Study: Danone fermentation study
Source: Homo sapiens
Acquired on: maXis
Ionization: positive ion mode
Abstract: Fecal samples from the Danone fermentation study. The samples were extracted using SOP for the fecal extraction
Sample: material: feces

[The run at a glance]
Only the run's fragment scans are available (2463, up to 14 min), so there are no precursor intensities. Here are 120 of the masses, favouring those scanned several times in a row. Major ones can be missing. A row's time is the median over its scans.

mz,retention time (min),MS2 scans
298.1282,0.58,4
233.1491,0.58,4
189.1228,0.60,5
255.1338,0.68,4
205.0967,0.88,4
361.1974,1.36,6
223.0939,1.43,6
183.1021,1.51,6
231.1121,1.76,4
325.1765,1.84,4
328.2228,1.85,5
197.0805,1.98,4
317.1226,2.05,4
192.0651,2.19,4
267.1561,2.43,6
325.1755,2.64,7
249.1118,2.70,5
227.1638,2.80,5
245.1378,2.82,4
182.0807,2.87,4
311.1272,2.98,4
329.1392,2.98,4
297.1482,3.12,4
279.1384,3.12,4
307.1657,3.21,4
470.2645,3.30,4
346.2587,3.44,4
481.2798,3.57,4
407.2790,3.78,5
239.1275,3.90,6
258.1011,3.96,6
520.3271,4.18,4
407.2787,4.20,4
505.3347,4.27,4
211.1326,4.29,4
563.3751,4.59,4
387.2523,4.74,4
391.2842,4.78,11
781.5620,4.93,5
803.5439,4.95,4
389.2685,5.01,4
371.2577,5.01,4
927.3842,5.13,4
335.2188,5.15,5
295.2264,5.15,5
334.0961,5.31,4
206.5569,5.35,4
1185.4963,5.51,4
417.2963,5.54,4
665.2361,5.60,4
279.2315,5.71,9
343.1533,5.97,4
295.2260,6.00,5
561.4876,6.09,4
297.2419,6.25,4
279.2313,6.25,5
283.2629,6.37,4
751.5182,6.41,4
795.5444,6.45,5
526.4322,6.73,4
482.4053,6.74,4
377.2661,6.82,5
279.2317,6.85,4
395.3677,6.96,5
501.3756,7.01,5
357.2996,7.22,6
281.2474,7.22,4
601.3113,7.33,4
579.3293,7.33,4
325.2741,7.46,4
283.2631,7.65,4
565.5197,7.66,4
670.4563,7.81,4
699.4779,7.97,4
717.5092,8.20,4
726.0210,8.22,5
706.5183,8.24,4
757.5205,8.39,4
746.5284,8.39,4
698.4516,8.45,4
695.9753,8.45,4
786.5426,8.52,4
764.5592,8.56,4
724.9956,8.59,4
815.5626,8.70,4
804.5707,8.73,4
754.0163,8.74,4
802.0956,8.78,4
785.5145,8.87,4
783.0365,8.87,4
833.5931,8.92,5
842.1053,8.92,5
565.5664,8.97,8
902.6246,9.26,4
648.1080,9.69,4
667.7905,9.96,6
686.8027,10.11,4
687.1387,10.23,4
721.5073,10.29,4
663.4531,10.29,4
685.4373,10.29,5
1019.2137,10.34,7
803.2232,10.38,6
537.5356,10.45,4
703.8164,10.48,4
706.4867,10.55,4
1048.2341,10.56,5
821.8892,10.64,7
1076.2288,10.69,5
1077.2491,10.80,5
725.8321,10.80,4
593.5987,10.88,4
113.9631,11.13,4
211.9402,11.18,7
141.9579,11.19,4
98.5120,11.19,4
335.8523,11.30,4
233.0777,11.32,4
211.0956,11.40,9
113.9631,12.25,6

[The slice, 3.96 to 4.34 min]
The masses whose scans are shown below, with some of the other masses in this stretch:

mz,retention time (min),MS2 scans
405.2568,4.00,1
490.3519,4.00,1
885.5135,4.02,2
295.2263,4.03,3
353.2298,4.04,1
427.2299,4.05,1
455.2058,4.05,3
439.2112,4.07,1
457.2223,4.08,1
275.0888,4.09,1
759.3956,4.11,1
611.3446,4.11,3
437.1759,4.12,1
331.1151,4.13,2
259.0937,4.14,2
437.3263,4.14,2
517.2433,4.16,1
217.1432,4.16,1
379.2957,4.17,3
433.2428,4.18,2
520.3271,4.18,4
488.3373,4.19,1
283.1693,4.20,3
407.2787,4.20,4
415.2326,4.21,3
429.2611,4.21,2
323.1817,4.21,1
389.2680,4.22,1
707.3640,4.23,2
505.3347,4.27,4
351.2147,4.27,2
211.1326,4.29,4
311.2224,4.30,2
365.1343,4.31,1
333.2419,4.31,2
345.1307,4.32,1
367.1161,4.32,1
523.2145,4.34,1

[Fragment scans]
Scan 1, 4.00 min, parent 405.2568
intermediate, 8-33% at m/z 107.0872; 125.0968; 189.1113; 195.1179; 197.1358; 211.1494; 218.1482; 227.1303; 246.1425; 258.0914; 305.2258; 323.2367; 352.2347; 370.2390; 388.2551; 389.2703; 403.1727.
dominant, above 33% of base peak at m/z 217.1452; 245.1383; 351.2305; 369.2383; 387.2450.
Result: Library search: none. Formula: undetermined. Mass differences fit H2O to 387.2450.

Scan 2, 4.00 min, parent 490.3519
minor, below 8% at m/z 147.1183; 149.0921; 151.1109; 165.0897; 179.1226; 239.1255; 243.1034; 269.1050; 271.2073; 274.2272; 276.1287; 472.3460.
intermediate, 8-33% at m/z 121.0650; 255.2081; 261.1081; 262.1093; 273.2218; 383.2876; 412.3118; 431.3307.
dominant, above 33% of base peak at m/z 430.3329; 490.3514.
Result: Ion formula probably C29H48NO5+.

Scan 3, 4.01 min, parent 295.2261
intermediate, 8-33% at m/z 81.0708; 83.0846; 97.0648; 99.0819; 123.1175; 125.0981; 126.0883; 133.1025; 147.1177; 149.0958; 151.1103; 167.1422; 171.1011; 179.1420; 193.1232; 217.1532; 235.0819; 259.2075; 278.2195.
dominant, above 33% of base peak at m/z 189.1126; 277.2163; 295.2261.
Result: Composition C18H31O3+; not identified further.

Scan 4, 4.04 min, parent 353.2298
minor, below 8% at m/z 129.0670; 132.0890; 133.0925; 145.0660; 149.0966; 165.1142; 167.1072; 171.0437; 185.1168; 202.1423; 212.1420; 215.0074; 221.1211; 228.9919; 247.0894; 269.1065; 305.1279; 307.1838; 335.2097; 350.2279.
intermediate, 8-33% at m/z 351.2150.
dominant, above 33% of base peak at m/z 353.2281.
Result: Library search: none. Formula: undetermined.

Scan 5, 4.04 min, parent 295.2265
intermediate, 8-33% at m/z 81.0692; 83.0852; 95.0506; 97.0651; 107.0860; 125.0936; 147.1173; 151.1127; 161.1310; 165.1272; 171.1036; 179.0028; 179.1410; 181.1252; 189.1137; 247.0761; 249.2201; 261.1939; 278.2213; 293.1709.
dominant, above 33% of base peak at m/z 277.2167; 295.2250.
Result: Composition C18H31O3+; not identified further. Confidence 1.00.
Assigned peaks: 295.2250 = precursor; 277.2167 = C18H29O2+ (H2O lost); 249.2201 = C17H29O+ (CH2O2 lost); 165.1272 = C11H17O+ (C7H14O2 lost); 161.1310 = C12H17+ (C6H14O3 lost); 147.1173 = C11H15+ (C7H16O3 lost); 107.0860 = C8H11+ (C10H20O3 lost); 97.0651 = C6H9O+ (C12H22O2 lost); 83.0852 = C6H11+; 81.0692 = C6H9+

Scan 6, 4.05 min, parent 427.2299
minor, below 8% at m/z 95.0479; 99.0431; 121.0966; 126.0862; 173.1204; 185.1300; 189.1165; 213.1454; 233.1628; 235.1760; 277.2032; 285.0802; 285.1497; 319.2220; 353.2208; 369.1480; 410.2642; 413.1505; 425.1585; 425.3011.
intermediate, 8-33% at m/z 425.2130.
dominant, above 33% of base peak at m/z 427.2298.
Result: Ion formula probably C20H36NaO8+. This ion alone may not settle the call.

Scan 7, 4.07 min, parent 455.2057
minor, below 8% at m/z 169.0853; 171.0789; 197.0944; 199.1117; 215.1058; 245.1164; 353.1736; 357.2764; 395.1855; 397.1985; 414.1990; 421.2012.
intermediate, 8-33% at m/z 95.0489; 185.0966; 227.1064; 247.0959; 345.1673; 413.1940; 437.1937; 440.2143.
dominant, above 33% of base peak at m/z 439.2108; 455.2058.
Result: Ion formula probably C26H31O7+.

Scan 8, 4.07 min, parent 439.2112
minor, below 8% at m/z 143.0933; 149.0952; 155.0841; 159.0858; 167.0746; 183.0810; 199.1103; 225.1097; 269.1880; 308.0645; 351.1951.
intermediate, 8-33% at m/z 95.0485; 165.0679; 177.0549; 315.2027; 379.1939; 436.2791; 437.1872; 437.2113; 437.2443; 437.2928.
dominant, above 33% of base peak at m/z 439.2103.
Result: Ion formula probably C26H31O6+.

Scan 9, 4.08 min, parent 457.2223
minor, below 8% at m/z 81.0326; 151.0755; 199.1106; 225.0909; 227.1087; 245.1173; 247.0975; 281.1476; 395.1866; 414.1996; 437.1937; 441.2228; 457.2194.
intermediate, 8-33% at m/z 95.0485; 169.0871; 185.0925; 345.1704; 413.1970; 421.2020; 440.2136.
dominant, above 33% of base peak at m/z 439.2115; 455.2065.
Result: C26H33O7+; most likely C26H32O7 as [M+H]+. No structure assigned. Confidence 0.92.
Assigned peaks: 457.2194 = precursor; 439.2115 = C26H31O6+ (H2O lost); 345.1704 = C20H25O5+ (C6H8O2 lost); 245.1173 = C15H17O3+; 225.0909 = C15H13O2+; 199.1106 = C14H15O+; 151.0755 = C9H11O2+; 95.0485 = C6H7O+; 81.0326 = C5H5O+

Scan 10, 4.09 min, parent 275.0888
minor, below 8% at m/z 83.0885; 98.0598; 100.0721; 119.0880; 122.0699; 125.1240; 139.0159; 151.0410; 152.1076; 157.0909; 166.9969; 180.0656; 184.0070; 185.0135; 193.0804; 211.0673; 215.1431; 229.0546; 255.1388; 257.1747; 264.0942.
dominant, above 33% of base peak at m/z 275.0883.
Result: Ion formula probably C13H16NaO5+. This ion alone may not settle the call.

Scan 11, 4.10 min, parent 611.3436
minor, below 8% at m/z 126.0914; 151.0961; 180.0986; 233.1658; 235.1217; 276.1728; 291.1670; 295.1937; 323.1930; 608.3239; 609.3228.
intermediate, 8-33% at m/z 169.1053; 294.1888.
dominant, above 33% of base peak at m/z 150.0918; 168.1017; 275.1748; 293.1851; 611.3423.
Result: C33H47N4O7+; most likely C33H46N4O7 as [M+H]+. No structure assigned. Confidence 0.82. Likely class: Tetrapyrroles and derivatives.
Assigned peaks: 611.3423 = precursor; 293.1851 = C16H25N2O3+; 276.1728 = C20H22N+; 275.1748 = C16H23N2O2+; 168.1017 = C9H14NO2+; 150.0918 = C9H12NO+

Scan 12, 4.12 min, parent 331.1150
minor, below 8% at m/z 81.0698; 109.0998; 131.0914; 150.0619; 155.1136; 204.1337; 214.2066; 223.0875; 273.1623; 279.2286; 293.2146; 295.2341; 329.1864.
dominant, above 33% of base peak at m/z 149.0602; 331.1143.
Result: Ion formula probably C16H20NaO6+. A better scan would help confirm this. Confidence 0.82.
Assigned peaks: 331.1143 = precursor; 149.0602 = C9H9O2+ (C7H11NaO4 lost); 81.0698 = C6H9+

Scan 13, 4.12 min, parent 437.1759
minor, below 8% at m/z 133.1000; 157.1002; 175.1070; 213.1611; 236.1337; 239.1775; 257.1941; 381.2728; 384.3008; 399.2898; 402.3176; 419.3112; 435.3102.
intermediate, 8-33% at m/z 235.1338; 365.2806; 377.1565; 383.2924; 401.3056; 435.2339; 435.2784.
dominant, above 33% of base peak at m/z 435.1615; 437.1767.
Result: Ion formula probably C20H30NaO9+. A better scan would help confirm this.

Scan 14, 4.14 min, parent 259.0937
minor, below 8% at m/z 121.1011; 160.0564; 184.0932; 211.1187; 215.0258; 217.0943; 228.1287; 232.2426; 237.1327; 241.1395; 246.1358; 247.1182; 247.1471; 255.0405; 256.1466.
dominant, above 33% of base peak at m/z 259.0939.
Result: Ion formula probably C13H16NaO4+. A better scan would help confirm this.

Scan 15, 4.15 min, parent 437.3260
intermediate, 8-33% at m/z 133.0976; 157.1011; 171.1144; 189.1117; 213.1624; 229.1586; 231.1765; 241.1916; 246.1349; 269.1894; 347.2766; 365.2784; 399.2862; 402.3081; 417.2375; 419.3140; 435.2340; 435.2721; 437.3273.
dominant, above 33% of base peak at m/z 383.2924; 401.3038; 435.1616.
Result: Ion formula probably C26H45O5+.

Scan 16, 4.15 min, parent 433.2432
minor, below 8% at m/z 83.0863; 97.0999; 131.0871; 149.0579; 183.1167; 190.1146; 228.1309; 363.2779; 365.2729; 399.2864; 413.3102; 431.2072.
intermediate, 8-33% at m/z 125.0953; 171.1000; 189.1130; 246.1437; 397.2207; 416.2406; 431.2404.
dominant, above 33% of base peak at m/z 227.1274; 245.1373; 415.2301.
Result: Ion formula probably C21H37O9+.
Assigned peaks: 416.2406 = C21H36O8+•; 415.2301 = C21H35O8+ (H2O lost); 397.2207 = C21H33O7+ (2 H2O lost); 245.1373 = C12H21O5+ (C9H16O4 lost); 227.1274 = C12H19O4+; 183.1167 = C14H15+; 125.0953 = C8H13O+; 97.0999 = C7H13+

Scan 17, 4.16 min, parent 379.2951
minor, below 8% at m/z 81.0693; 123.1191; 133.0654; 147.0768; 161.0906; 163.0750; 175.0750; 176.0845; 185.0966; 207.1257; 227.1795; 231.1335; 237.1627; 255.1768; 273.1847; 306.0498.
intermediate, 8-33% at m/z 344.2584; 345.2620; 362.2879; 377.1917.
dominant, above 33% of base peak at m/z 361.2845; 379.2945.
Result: Ion formula probably C22H39N2O3+. Confidence 0.80.
Assigned peaks: 379.2945 = precursor; 361.2845 = C22H37N2O2+ (H2O lost); 344.2584 = C22H34NO2+ (H2O + NH3 lost); 175.0750 = C11H11O2+; 163.0750 = C10H11O2+; 161.0906 = C6H13N2O3+; 147.0768 = C5H11N2O3+; 81.0693 = C6H9+

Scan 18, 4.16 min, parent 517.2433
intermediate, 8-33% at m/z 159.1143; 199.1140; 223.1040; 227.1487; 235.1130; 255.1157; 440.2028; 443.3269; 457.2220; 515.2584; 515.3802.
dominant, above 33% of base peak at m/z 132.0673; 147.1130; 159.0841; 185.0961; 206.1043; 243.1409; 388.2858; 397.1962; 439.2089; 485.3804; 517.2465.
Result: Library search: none. Formula: undetermined. Mass differences fit C2H4O2 to 457.2220.

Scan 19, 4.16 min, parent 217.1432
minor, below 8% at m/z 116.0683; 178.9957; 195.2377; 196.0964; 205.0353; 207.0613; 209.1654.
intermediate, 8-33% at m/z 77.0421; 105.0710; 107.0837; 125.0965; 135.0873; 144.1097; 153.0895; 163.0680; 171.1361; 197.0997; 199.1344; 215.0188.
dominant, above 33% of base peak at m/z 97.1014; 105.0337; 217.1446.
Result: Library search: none. Formula: undetermined. Small ions: 125.0965 C8H13O+, 97.1014 C7H13+.

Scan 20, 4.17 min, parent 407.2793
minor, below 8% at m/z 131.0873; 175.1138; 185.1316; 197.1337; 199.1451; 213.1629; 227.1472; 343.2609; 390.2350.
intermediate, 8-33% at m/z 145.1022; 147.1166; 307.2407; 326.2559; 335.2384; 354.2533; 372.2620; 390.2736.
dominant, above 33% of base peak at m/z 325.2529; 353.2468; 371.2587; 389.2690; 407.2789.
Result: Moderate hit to 3-alpha-7-beta-12-keto, C12CC(=O)C3(C)C(C(C)CCC(=O)O)CCC3C1C(O)CC1CC(O)CCC12C; C24H38O5 as [M+H]+. The formula is firmer than the structure. Compound class: Steroids and steroid derivatives.
Assigned peaks: 407.2789 = precursor; 389.2690 = C24H37O4+ (H2O lost); 371.2587 = C24H35O3+ (2 H2O lost); 353.2468 = C24H33O2+ (3 H2O lost); 343.2609 = C23H35O2+ (CH2O2 + H2O lost); 325.2529 = C23H33O+; 307.2407 = C23H31+; 213.1629 = C16H21+ (C8H18O5 lost); 185.1316 = C14H17+; 147.1166 = C11H15+

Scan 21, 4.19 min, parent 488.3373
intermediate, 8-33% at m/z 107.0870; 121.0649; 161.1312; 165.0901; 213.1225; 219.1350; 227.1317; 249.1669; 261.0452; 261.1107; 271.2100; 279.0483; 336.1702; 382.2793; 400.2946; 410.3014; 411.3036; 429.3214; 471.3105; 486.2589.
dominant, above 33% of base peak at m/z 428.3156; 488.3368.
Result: Composition C29H46NO5+; not identified further.

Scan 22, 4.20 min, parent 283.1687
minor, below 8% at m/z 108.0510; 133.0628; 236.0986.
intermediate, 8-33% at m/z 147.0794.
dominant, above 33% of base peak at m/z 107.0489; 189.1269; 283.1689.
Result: C19H23O2+; most likely C19H22O2 as [M+H]+. No structure assigned. A better scan would help confirm this. Confidence 0.73.
Assigned peaks: 283.1689 = precursor; 189.1269 = C13H17O+ (C6H6O lost); 147.0794 = C10H11O+ (C9H12O lost); 107.0489 = C7H7O+ (C12H16O lost)

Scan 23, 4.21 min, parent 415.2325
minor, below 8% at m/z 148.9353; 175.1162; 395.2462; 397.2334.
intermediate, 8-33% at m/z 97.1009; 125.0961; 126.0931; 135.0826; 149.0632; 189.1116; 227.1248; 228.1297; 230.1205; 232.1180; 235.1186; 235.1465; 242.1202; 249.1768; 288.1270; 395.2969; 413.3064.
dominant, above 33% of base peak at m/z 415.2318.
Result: Composition C21H35O8+; not identified further. A better scan would help confirm this.

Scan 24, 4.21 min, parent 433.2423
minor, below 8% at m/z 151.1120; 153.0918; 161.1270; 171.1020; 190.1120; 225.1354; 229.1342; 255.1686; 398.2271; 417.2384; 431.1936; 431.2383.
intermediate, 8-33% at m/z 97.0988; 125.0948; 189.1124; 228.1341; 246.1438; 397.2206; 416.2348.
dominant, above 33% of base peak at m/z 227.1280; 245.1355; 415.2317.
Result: Ion formula probably C21H37O9+.
Assigned peaks: 415.2317 = C21H35O8+ (H2O lost); 397.2206 = C21H33O7+ (2 H2O lost); 227.1280 = C12H19O4+; 189.1124 = C9H17O4+; 171.1020 = C9H15O3+; 151.1120 = C10H15O+; 125.0948 = C8H13O+

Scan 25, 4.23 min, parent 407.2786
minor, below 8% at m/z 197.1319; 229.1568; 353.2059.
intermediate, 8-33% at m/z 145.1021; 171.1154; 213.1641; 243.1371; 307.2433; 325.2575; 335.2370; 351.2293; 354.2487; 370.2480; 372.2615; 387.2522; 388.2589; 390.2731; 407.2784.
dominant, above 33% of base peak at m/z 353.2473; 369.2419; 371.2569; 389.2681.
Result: Composition C24H39O5+; not identified further. Confidence 1.00. Likely class: Steroids and steroid derivatives.
Assigned peaks: 389.2681 = C24H37O4+ (H2O lost); 371.2569 = C24H35O3+ (2 H2O lost); 353.2473 = C24H33O2+ (3 H2O lost); 335.2370 = C24H31O+; 229.1568 = C16H21O+ (C8H18O4 lost); 213.1641 = C16H21+ (C8H18O5 lost); 197.1319 = C15H17+; 171.1154 = C13H15+

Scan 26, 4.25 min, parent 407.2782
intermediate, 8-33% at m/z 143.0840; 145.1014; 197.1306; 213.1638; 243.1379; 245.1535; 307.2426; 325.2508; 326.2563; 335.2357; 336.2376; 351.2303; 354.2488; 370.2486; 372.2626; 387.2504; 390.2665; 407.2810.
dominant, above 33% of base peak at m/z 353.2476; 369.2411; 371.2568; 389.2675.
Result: Composition C24H39O5+; not identified further. Confidence 1.00. Likely class: Steroids and steroid derivatives.
Assigned peaks: 407.2810 = precursor; 389.2675 = C24H37O4+ (H2O lost); 371.2568 = C24H35O3+ (2 H2O lost); 353.2476 = C24H33O2+ (3 H2O lost); 335.2357 = C24H31O+; 325.2508 = C23H33O+; 307.2426 = C23H31+; 245.1535 = C16H21O2+ (C8H18O3 lost); 213.1638 = C16H21+ (C8H18O5 lost); 145.1014 = C11H13+

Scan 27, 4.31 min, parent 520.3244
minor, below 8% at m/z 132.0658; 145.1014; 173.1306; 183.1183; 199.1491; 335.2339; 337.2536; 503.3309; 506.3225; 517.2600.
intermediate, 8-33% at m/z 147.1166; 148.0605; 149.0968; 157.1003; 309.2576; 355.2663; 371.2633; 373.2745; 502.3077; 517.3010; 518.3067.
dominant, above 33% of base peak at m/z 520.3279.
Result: Ion formula probably C29H46NO7+. A better scan would help confirm this.

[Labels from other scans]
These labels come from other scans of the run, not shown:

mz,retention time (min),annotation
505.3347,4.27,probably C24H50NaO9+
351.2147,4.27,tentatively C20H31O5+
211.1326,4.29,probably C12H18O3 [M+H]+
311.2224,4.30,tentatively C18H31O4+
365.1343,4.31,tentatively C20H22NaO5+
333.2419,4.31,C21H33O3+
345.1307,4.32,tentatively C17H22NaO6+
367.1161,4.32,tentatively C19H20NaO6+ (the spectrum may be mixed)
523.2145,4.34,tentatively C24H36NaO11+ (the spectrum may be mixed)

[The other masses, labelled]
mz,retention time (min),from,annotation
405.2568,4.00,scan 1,unknown
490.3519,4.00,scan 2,tentatively C29H48NO5+
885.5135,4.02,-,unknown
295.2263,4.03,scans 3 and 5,probably C18H31O3+
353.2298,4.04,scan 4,unknown
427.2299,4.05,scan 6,tentatively C20H36NaO8+
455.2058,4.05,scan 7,tentatively C26H31O7+
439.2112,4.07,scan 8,tentatively C26H31O6+
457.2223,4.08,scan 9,probably C26H32O7 [M+H]+
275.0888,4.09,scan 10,tentatively C13H16NaO5+
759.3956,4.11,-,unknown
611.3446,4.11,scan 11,probably C33H46N4O7 [M+H]+
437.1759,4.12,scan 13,tentatively C20H30NaO9+
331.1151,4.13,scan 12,tentatively C16H20NaO6+
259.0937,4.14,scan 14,tentatively C13H16NaO4+
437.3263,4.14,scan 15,tentatively C26H45O5+
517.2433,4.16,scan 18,unknown
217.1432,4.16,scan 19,unknown
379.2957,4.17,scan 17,tentatively C22H39N2O3+
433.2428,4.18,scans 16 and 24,tentatively C21H37O9+
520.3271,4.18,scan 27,tentatively C29H46NO7+
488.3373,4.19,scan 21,probably C29H46NO5+
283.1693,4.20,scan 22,probably C19H22O2 [M+H]+
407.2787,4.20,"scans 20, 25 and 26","tentatively 3-alpha-7-beta-12-keto or an isomer, C24H38O5 [M+H]+"
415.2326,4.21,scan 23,probably C21H35O8+
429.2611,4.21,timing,probably [M+Na]+ of the molecule that gives 407.2787 (tentatively 3-alpha-7-beta-12-keto or an isomer)
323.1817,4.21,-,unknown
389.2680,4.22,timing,probably [M+H-H2O]+ of the molecule that gives 407.2787 (tentatively 3-alpha-7-beta-12-keto or an isomer)
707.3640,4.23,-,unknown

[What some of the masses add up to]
- At 4.20 min, 3 masses probably come from one molecule, tentatively 3-alpha-7-beta-12-keto or an isomer (C24H38O5): 407.2787 [M+H]+, 429.2611 [M+Na]+ and 389.2680 [M+H-H2O]+.